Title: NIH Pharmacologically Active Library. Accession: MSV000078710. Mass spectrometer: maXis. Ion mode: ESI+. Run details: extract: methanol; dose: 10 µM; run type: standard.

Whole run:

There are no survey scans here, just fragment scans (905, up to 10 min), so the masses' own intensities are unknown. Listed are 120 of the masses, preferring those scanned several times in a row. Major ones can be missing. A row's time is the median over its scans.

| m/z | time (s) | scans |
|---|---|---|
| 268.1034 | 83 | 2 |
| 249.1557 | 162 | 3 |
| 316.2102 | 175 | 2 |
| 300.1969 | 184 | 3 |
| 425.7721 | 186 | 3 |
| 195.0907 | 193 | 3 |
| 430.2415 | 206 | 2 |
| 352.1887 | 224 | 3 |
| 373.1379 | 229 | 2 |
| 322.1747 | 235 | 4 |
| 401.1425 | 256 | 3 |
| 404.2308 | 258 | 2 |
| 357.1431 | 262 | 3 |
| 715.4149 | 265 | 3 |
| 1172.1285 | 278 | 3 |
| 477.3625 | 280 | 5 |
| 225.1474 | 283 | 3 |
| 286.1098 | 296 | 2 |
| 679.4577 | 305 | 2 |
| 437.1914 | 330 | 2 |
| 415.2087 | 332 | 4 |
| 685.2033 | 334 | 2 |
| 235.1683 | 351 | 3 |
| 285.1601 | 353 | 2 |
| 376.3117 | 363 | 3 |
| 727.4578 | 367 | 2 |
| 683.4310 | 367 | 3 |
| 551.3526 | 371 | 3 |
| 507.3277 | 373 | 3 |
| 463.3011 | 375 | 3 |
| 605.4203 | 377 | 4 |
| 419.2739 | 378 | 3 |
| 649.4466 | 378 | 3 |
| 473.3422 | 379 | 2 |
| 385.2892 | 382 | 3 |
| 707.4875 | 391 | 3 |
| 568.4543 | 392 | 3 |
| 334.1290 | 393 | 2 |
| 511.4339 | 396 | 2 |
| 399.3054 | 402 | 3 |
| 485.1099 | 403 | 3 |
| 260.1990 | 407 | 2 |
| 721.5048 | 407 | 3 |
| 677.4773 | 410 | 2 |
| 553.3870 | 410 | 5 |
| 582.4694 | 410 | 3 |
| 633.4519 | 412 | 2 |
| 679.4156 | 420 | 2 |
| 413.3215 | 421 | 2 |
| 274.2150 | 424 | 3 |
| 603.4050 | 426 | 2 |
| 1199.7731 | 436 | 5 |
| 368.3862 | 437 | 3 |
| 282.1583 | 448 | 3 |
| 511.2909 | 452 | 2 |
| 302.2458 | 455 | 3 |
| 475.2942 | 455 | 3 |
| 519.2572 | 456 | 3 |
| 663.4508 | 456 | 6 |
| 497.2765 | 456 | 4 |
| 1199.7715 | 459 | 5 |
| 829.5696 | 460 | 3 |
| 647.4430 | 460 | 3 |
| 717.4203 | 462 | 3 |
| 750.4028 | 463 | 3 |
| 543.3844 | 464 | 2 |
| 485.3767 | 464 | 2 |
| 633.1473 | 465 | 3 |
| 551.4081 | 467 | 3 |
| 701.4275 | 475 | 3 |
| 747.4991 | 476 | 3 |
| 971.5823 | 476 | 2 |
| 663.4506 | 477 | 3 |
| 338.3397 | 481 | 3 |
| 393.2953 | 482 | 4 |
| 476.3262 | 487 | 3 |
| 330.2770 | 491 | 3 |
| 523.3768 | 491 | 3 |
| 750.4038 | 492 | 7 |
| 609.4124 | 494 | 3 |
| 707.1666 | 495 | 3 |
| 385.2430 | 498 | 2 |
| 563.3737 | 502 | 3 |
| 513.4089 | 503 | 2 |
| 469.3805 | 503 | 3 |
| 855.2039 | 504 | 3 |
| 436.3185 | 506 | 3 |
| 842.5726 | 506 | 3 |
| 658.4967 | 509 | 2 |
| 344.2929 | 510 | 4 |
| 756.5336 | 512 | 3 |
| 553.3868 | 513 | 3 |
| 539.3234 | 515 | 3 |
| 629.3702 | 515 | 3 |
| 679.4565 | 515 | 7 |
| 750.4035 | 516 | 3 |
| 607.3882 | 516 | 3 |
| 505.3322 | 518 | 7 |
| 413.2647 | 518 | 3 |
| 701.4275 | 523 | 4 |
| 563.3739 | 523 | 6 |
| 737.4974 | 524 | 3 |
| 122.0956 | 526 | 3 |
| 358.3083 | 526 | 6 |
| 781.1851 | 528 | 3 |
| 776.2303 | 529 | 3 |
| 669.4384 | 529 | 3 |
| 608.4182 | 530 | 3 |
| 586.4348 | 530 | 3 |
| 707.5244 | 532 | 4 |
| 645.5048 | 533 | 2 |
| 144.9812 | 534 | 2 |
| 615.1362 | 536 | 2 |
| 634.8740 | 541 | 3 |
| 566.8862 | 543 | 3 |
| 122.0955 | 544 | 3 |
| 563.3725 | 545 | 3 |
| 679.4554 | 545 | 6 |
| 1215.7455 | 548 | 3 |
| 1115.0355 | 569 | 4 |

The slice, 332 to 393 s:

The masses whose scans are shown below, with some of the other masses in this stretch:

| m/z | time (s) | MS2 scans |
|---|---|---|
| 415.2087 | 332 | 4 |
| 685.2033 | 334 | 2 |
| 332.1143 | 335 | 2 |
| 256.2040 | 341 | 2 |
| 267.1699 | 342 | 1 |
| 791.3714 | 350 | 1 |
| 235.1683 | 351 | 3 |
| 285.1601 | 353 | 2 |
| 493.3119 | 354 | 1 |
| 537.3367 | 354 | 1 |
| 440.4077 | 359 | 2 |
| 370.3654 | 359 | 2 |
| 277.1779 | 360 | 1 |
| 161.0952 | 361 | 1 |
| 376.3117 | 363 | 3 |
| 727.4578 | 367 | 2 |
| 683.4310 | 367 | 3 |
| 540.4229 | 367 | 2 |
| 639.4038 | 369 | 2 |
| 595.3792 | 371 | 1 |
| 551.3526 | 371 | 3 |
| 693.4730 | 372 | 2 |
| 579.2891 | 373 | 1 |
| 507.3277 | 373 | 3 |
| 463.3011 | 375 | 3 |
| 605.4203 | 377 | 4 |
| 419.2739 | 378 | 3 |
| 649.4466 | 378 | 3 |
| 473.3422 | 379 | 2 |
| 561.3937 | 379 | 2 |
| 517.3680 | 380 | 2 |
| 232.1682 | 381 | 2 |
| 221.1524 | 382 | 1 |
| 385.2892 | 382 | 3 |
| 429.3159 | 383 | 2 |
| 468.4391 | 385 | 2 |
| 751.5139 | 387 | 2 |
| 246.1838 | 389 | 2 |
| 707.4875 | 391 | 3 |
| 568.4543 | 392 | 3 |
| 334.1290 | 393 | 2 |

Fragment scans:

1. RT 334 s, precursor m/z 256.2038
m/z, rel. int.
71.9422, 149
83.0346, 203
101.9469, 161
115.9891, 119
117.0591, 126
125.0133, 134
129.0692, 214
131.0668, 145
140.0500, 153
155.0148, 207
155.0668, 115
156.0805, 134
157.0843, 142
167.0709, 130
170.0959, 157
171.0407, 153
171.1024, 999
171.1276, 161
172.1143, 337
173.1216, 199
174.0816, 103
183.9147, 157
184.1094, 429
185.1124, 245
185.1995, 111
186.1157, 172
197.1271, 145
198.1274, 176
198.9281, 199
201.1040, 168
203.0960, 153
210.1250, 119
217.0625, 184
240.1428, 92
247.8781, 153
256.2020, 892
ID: Ion formula probably C18H26N+. Some main peaks are unassigned, so the spectrum may be mixed.

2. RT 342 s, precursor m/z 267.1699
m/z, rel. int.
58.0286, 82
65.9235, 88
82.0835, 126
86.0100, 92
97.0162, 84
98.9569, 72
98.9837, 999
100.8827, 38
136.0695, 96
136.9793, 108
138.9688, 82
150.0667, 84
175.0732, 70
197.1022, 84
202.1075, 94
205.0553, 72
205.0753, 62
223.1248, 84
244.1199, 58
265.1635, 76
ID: Ion C12H28O4P+, likely [M+H]+ of C12H27O4P; structure open. Confidence 0.78. Class: Organic phosphoric acids and derivatives. A better scan would help confirm this.
Peak formulas, by exact mass:
98.9837 = H4O4P+

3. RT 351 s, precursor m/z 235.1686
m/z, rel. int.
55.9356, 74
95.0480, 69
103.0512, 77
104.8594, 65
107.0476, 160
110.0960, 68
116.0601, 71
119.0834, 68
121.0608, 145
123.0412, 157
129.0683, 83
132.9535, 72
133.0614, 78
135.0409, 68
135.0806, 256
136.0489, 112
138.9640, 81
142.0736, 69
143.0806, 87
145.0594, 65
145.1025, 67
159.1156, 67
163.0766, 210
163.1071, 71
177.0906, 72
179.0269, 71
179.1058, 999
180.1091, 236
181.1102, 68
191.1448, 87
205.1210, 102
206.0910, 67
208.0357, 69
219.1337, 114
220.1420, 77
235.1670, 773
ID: Composition C15H23O2+; not identified further. Confidence 0.95.
Peak formulas, by exact mass:
95.0480 = C6H7O+
107.0476 = C7H7O+
119.0834 = C9H11+
129.0683 = C10H9+
135.0806 = C9H11O+
145.1025 = C11H13+
159.1156 = C12H15+
163.0766 = C10H11O2+
177.0906 = C11H13O2+
179.1058 = C11H15O2+
191.1448 = C13H19O+
205.1210 = C13H17O2+
235.1670 = C15H23O2+ (precursor)

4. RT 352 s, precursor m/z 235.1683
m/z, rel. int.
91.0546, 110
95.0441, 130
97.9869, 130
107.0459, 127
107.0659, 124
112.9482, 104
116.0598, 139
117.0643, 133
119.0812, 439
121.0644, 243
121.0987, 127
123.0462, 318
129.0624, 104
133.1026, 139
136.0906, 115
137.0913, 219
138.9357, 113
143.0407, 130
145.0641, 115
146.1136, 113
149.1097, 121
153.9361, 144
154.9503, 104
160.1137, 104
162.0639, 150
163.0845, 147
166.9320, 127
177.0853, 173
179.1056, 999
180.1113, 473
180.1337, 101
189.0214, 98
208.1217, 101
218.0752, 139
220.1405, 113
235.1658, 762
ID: Composition C15H23O2+; not identified further. A better scan would help confirm this. Some main peaks are unassigned, so the spectrum may be mixed.

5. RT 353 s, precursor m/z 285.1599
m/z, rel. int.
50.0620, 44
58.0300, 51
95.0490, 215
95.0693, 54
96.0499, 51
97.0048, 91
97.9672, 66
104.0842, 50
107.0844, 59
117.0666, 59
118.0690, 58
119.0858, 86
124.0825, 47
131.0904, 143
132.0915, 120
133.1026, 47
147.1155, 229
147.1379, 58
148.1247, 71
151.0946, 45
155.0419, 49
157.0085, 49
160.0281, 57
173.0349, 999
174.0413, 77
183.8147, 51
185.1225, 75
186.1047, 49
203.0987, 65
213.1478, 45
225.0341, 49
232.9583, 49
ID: Ion C15H26O3P+, likely [M+H]+ of C15H25O3P; structure open. A better scan would help confirm this. Confidence 0.89.
Peak formulas, by exact mass:
97.0048 = CH6O3P+
107.0844 = C8H11+
119.0858 = C9H11+
133.1026 = C10H13+
147.1155 = C11H15+
173.0349 = C7H10O3P+

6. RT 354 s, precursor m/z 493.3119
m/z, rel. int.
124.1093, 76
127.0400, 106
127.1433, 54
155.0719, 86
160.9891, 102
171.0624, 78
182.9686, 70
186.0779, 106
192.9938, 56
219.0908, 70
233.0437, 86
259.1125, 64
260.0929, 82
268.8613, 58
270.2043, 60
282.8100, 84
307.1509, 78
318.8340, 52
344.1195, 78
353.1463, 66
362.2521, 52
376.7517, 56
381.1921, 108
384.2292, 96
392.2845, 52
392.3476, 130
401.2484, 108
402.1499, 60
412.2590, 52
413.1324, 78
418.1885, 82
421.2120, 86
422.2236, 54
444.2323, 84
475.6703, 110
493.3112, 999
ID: Ion formula probably C26H46NaO7+. The call may need more than this one scan.

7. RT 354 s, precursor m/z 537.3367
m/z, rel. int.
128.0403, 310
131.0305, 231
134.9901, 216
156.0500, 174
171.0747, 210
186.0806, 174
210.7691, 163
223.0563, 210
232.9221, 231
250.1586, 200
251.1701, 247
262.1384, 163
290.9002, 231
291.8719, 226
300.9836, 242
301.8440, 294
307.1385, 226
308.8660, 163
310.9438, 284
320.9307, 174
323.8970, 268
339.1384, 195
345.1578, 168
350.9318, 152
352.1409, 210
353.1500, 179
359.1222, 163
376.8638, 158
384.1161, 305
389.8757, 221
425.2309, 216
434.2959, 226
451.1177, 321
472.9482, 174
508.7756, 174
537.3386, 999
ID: Ion formula probably C28H50NaO8+. A better scan would help confirm this. Some main peaks are unassigned, so the spectrum may be mixed.

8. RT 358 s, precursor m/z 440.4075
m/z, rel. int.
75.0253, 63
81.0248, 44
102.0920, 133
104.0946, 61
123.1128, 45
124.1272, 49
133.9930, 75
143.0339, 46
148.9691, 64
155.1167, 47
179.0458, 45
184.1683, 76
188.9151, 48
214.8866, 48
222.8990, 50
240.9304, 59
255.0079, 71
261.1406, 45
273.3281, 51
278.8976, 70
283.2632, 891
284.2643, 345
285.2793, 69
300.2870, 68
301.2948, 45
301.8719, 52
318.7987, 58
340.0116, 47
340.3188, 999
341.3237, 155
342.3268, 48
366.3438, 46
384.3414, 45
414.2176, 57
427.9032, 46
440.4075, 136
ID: Ion C27H54NO3+, likely [M+H]+ of C27H53NO3; structure open. A better scan would help confirm this. Confidence 0.81.
Peak formulas, by exact mass:
102.0920 = C5H12NO+
184.1683 = C11H22NO+
283.2632 = C18H35O2+
285.2793 = C18H37O2+
300.2870 = C18H38NO2+
340.3188 = C21H42NO2+
440.4075 = C27H54NO3+ (precursor)
Structure candidates for C27H53NO3 [M+H]+, most likely first:
CCCCCCCCCCCCCCCC(=O)OCCN1C(C)(C)CC(O)CC1(C)C (in silico): 16%
not listed: 84%

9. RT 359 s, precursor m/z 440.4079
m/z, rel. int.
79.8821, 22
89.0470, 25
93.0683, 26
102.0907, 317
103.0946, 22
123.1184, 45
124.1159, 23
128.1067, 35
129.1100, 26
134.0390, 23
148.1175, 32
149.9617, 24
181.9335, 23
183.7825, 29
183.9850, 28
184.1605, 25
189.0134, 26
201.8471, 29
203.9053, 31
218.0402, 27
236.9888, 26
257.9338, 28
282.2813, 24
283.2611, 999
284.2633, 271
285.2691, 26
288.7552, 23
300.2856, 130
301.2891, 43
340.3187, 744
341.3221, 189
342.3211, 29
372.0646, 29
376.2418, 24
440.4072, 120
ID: Ion C27H54NO3+, likely [M+H]+ of C27H53NO3; structure open. Confidence 0.94.
Peak formulas, by exact mass:
102.0907 = C5H12NO+
123.1184 = C9H15+
283.2611 = C18H35O2+
300.2856 = C18H38NO2+
340.3187 = C21H42NO2+
440.4072 = C27H54NO3+ (precursor)
Structure candidates for C27H53NO3 [M+H]+, most likely first:
CCCCCCCCCCCCCCCC(=O)OCCN1C(C)(C)CC(O)CC1(C)C (in silico): 21%
not listed: 79%

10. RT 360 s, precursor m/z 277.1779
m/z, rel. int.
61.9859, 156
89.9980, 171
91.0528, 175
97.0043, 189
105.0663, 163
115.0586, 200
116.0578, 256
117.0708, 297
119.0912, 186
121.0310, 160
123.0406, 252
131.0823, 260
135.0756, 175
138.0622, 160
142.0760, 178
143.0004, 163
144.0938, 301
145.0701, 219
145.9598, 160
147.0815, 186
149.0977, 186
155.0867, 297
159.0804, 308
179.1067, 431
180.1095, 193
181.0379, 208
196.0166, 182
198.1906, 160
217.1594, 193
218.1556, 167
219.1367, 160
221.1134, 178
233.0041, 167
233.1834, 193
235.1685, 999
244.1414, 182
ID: Ion formula probably C17H25O3+. Some main peaks are unassigned, so the spectrum may be mixed.

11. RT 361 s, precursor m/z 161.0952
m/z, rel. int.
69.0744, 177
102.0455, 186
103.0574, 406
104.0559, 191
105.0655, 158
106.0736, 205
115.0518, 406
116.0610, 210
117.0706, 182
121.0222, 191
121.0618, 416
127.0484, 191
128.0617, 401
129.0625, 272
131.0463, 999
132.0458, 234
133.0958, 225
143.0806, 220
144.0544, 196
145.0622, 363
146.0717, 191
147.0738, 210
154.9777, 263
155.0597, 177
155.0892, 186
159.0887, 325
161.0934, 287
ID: Composition C11H13O+; not identified further. A better scan would help confirm this. Some main peaks are unassigned, so the spectrum may be mixed.

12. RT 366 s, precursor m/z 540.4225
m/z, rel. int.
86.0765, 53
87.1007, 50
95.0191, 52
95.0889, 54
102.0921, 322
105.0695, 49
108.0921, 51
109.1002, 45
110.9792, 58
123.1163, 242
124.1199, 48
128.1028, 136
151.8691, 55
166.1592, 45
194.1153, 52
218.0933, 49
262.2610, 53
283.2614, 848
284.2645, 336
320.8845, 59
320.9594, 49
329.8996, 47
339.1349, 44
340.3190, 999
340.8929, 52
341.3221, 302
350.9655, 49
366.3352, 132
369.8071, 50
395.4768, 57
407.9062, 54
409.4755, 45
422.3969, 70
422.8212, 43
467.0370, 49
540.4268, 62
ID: Ion C31H58NO6+, likely [M+H]+ of C31H57NO6; structure open. Confidence 0.77. Class: Fatty Acyls.
Peak formulas, by exact mass:
102.0921 = C5H12NO+
105.0695 = C8H9+
109.1002 = C8H13+
123.1163 = C9H15+
166.1592 = C11H20N+
194.1153 = C11H16NO2+
283.2614 = C18H35O2+
340.3190 = C21H42NO2+
366.3352 = C23H44NO2+
422.3969 = C27H52NO2+
540.4268 = C31H58NO6+ (precursor)
Structure candidates for C31H57NO6 [M+H]+, most likely first:
CCCCCCCCCCCCCCCC(=O)OCCN1C(C)(C)CC(OC(=O)CCC(=O)O)CC1(C)C (in silico): 23%
not listed: 77%

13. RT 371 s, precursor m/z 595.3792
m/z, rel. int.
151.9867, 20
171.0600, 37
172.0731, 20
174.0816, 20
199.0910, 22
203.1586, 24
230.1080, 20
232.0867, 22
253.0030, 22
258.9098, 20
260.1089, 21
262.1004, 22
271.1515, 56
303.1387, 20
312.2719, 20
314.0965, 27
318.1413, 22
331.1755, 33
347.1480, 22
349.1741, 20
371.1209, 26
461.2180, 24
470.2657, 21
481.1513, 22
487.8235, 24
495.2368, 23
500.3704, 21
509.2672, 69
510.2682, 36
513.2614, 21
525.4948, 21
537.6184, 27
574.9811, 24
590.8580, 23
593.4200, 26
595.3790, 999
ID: Ion formula probably C33H55O9+. A better scan would help confirm this.

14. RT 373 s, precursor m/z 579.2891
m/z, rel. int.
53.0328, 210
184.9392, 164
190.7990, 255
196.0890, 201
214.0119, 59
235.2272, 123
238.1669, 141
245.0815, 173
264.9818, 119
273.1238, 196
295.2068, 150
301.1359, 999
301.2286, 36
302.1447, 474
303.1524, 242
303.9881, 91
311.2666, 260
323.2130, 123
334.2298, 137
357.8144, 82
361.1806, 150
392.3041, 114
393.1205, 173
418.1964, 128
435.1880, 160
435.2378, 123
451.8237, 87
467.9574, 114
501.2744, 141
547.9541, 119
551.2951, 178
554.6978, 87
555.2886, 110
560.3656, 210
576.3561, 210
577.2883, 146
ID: Ion formula probably C32H44NaO8+. A better scan would help confirm this. Some main peaks are unassigned, so the spectrum may be mixed.

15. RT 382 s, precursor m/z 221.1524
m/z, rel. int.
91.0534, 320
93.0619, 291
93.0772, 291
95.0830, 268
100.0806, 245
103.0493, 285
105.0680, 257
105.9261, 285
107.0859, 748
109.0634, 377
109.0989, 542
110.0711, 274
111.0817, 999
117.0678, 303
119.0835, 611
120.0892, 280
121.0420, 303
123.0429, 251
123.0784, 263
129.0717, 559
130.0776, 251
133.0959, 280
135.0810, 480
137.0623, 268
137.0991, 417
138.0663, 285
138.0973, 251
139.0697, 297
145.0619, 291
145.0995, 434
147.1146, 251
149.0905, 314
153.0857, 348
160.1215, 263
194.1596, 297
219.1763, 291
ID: Ion formula probably C14H21O2+. Some main peaks are unassigned, so the spectrum may be mixed.

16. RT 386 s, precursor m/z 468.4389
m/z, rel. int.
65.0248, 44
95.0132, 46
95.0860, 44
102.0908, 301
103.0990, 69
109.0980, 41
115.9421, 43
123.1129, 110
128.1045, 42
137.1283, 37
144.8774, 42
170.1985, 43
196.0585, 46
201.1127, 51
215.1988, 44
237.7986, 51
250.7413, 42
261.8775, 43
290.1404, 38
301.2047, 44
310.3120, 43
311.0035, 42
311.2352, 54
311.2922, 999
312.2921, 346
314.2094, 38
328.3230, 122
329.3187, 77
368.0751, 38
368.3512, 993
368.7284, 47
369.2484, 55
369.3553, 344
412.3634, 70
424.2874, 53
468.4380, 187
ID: [M+H]+ of C29H57NO3; a weak lead is CCCCCCCCCCCCCCCCCC(=O)OCCN1C(C)(C)CC(O)CC1(C)C or something close to it. Confidence 0.59. Class: Fatty Acyls.
Peak formulas, by exact mass:
65.0248 = CH5O3+
95.0132 = C5H3O2+
95.0860 = C7H11+
102.0908 = C5H12NO+
215.1988 = C13H27O2+
310.3120 = C20H40NO+
311.2922 = C20H39O2+
312.2921 = C19H38NO2+
328.3230 = C20H42NO2+
368.3512 = C23H46NO2+
468.4380 = C29H58NO3+ (precursor)

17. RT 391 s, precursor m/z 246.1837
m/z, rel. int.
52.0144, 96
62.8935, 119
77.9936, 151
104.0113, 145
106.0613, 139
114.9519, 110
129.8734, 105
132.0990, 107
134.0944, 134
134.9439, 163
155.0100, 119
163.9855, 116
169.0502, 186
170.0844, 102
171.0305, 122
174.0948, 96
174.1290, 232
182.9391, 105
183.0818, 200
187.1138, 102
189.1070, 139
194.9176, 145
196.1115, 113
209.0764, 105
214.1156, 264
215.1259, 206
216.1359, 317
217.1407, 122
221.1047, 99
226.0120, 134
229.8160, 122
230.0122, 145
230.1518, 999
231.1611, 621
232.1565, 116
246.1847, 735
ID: Ion formula probably C16H24NO+. A better scan would help confirm this. Some main peaks are unassigned, so the spectrum may be mixed.

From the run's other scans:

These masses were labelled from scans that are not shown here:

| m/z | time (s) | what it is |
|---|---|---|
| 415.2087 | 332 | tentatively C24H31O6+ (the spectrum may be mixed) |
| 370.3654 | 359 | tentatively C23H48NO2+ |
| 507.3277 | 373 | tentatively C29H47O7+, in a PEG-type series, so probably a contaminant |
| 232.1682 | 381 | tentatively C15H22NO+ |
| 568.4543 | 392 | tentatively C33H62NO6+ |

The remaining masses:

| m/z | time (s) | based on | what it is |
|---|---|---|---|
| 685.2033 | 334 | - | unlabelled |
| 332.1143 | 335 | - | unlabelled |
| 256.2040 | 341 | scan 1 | tentatively C18H26N+ (the spectrum may be mixed) |
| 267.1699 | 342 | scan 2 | probably C12H27O4P [M+H]+ |
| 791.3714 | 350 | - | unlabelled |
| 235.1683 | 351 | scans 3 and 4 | C15H23O2+ |
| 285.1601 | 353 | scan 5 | probably C15H25O3P [M+H]+ |
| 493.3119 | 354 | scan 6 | tentatively C26H46NaO7+, in a PEG-type series, so probably a contaminant |
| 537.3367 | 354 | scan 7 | tentatively C28H50NaO8+ (the spectrum may be mixed), in a PEG-type series, so probably a contaminant |
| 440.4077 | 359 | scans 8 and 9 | probably C27H53NO3 [M+H]+ |
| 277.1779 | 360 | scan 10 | tentatively C17H25O3+ (the spectrum may be mixed) |
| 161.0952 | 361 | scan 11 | probably C11H13O+ (the spectrum may be mixed) |
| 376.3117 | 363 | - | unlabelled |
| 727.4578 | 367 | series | likely an ethoxylated polymer, in a series with steps of C2H4O |
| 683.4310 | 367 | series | likely an ethoxylated polymer, in a series with steps of C2H4O |
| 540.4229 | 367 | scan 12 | probably C31H57NO6 [M+H]+ |
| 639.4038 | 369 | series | likely an ethoxylated polymer, in a series with steps of C2H4O |
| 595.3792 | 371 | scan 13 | tentatively C33H55O9+, in a PEG-type series, so probably a contaminant |
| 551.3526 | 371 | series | likely an ethoxylated polymer, in a series with steps of C2H4O |
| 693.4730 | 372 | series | likely an ethoxylated polymer, in a series with steps of C2H4O |
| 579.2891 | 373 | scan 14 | tentatively C32H44NaO8+ (the spectrum may be mixed) |
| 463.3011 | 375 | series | likely an ethoxylated polymer, in a series with steps of C2H4O |
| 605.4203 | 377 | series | likely an ethoxylated polymer, in a series with steps of C2H4O |
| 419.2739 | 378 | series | likely an ethoxylated polymer, in a series with steps of C2H4O |
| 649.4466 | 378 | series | likely an ethoxylated polymer, in a series with steps of C2H4O |
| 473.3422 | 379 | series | likely an ethoxylated polymer, in a series with steps of C2H4O |
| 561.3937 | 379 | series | likely an ethoxylated polymer, in a series with steps of C2H4O |
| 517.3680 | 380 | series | likely an ethoxylated polymer, in a series with steps of C2H4O |
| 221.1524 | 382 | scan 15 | tentatively C14H21O2+ (the spectrum may be mixed) |
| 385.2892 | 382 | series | likely an ethoxylated polymer, in a series with steps of C2H4O |
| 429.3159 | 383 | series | likely an ethoxylated polymer, in a series with steps of C2H4O |
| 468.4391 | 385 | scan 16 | tentatively CCCCCCCCCCCCCCCCCC(=O)OCCN1C(C)(C)CC(O)CC1(C)C or an isomer, C29H57NO3 [M+H]+, usually a lab contaminant |
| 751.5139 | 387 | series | likely an ethoxylated polymer, in a series with steps of C2H4O |
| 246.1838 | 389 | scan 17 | tentatively C16H24NO+ (the spectrum may be mixed) |
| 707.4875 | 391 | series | likely an ethoxylated polymer, in a series with steps of C2H4O |
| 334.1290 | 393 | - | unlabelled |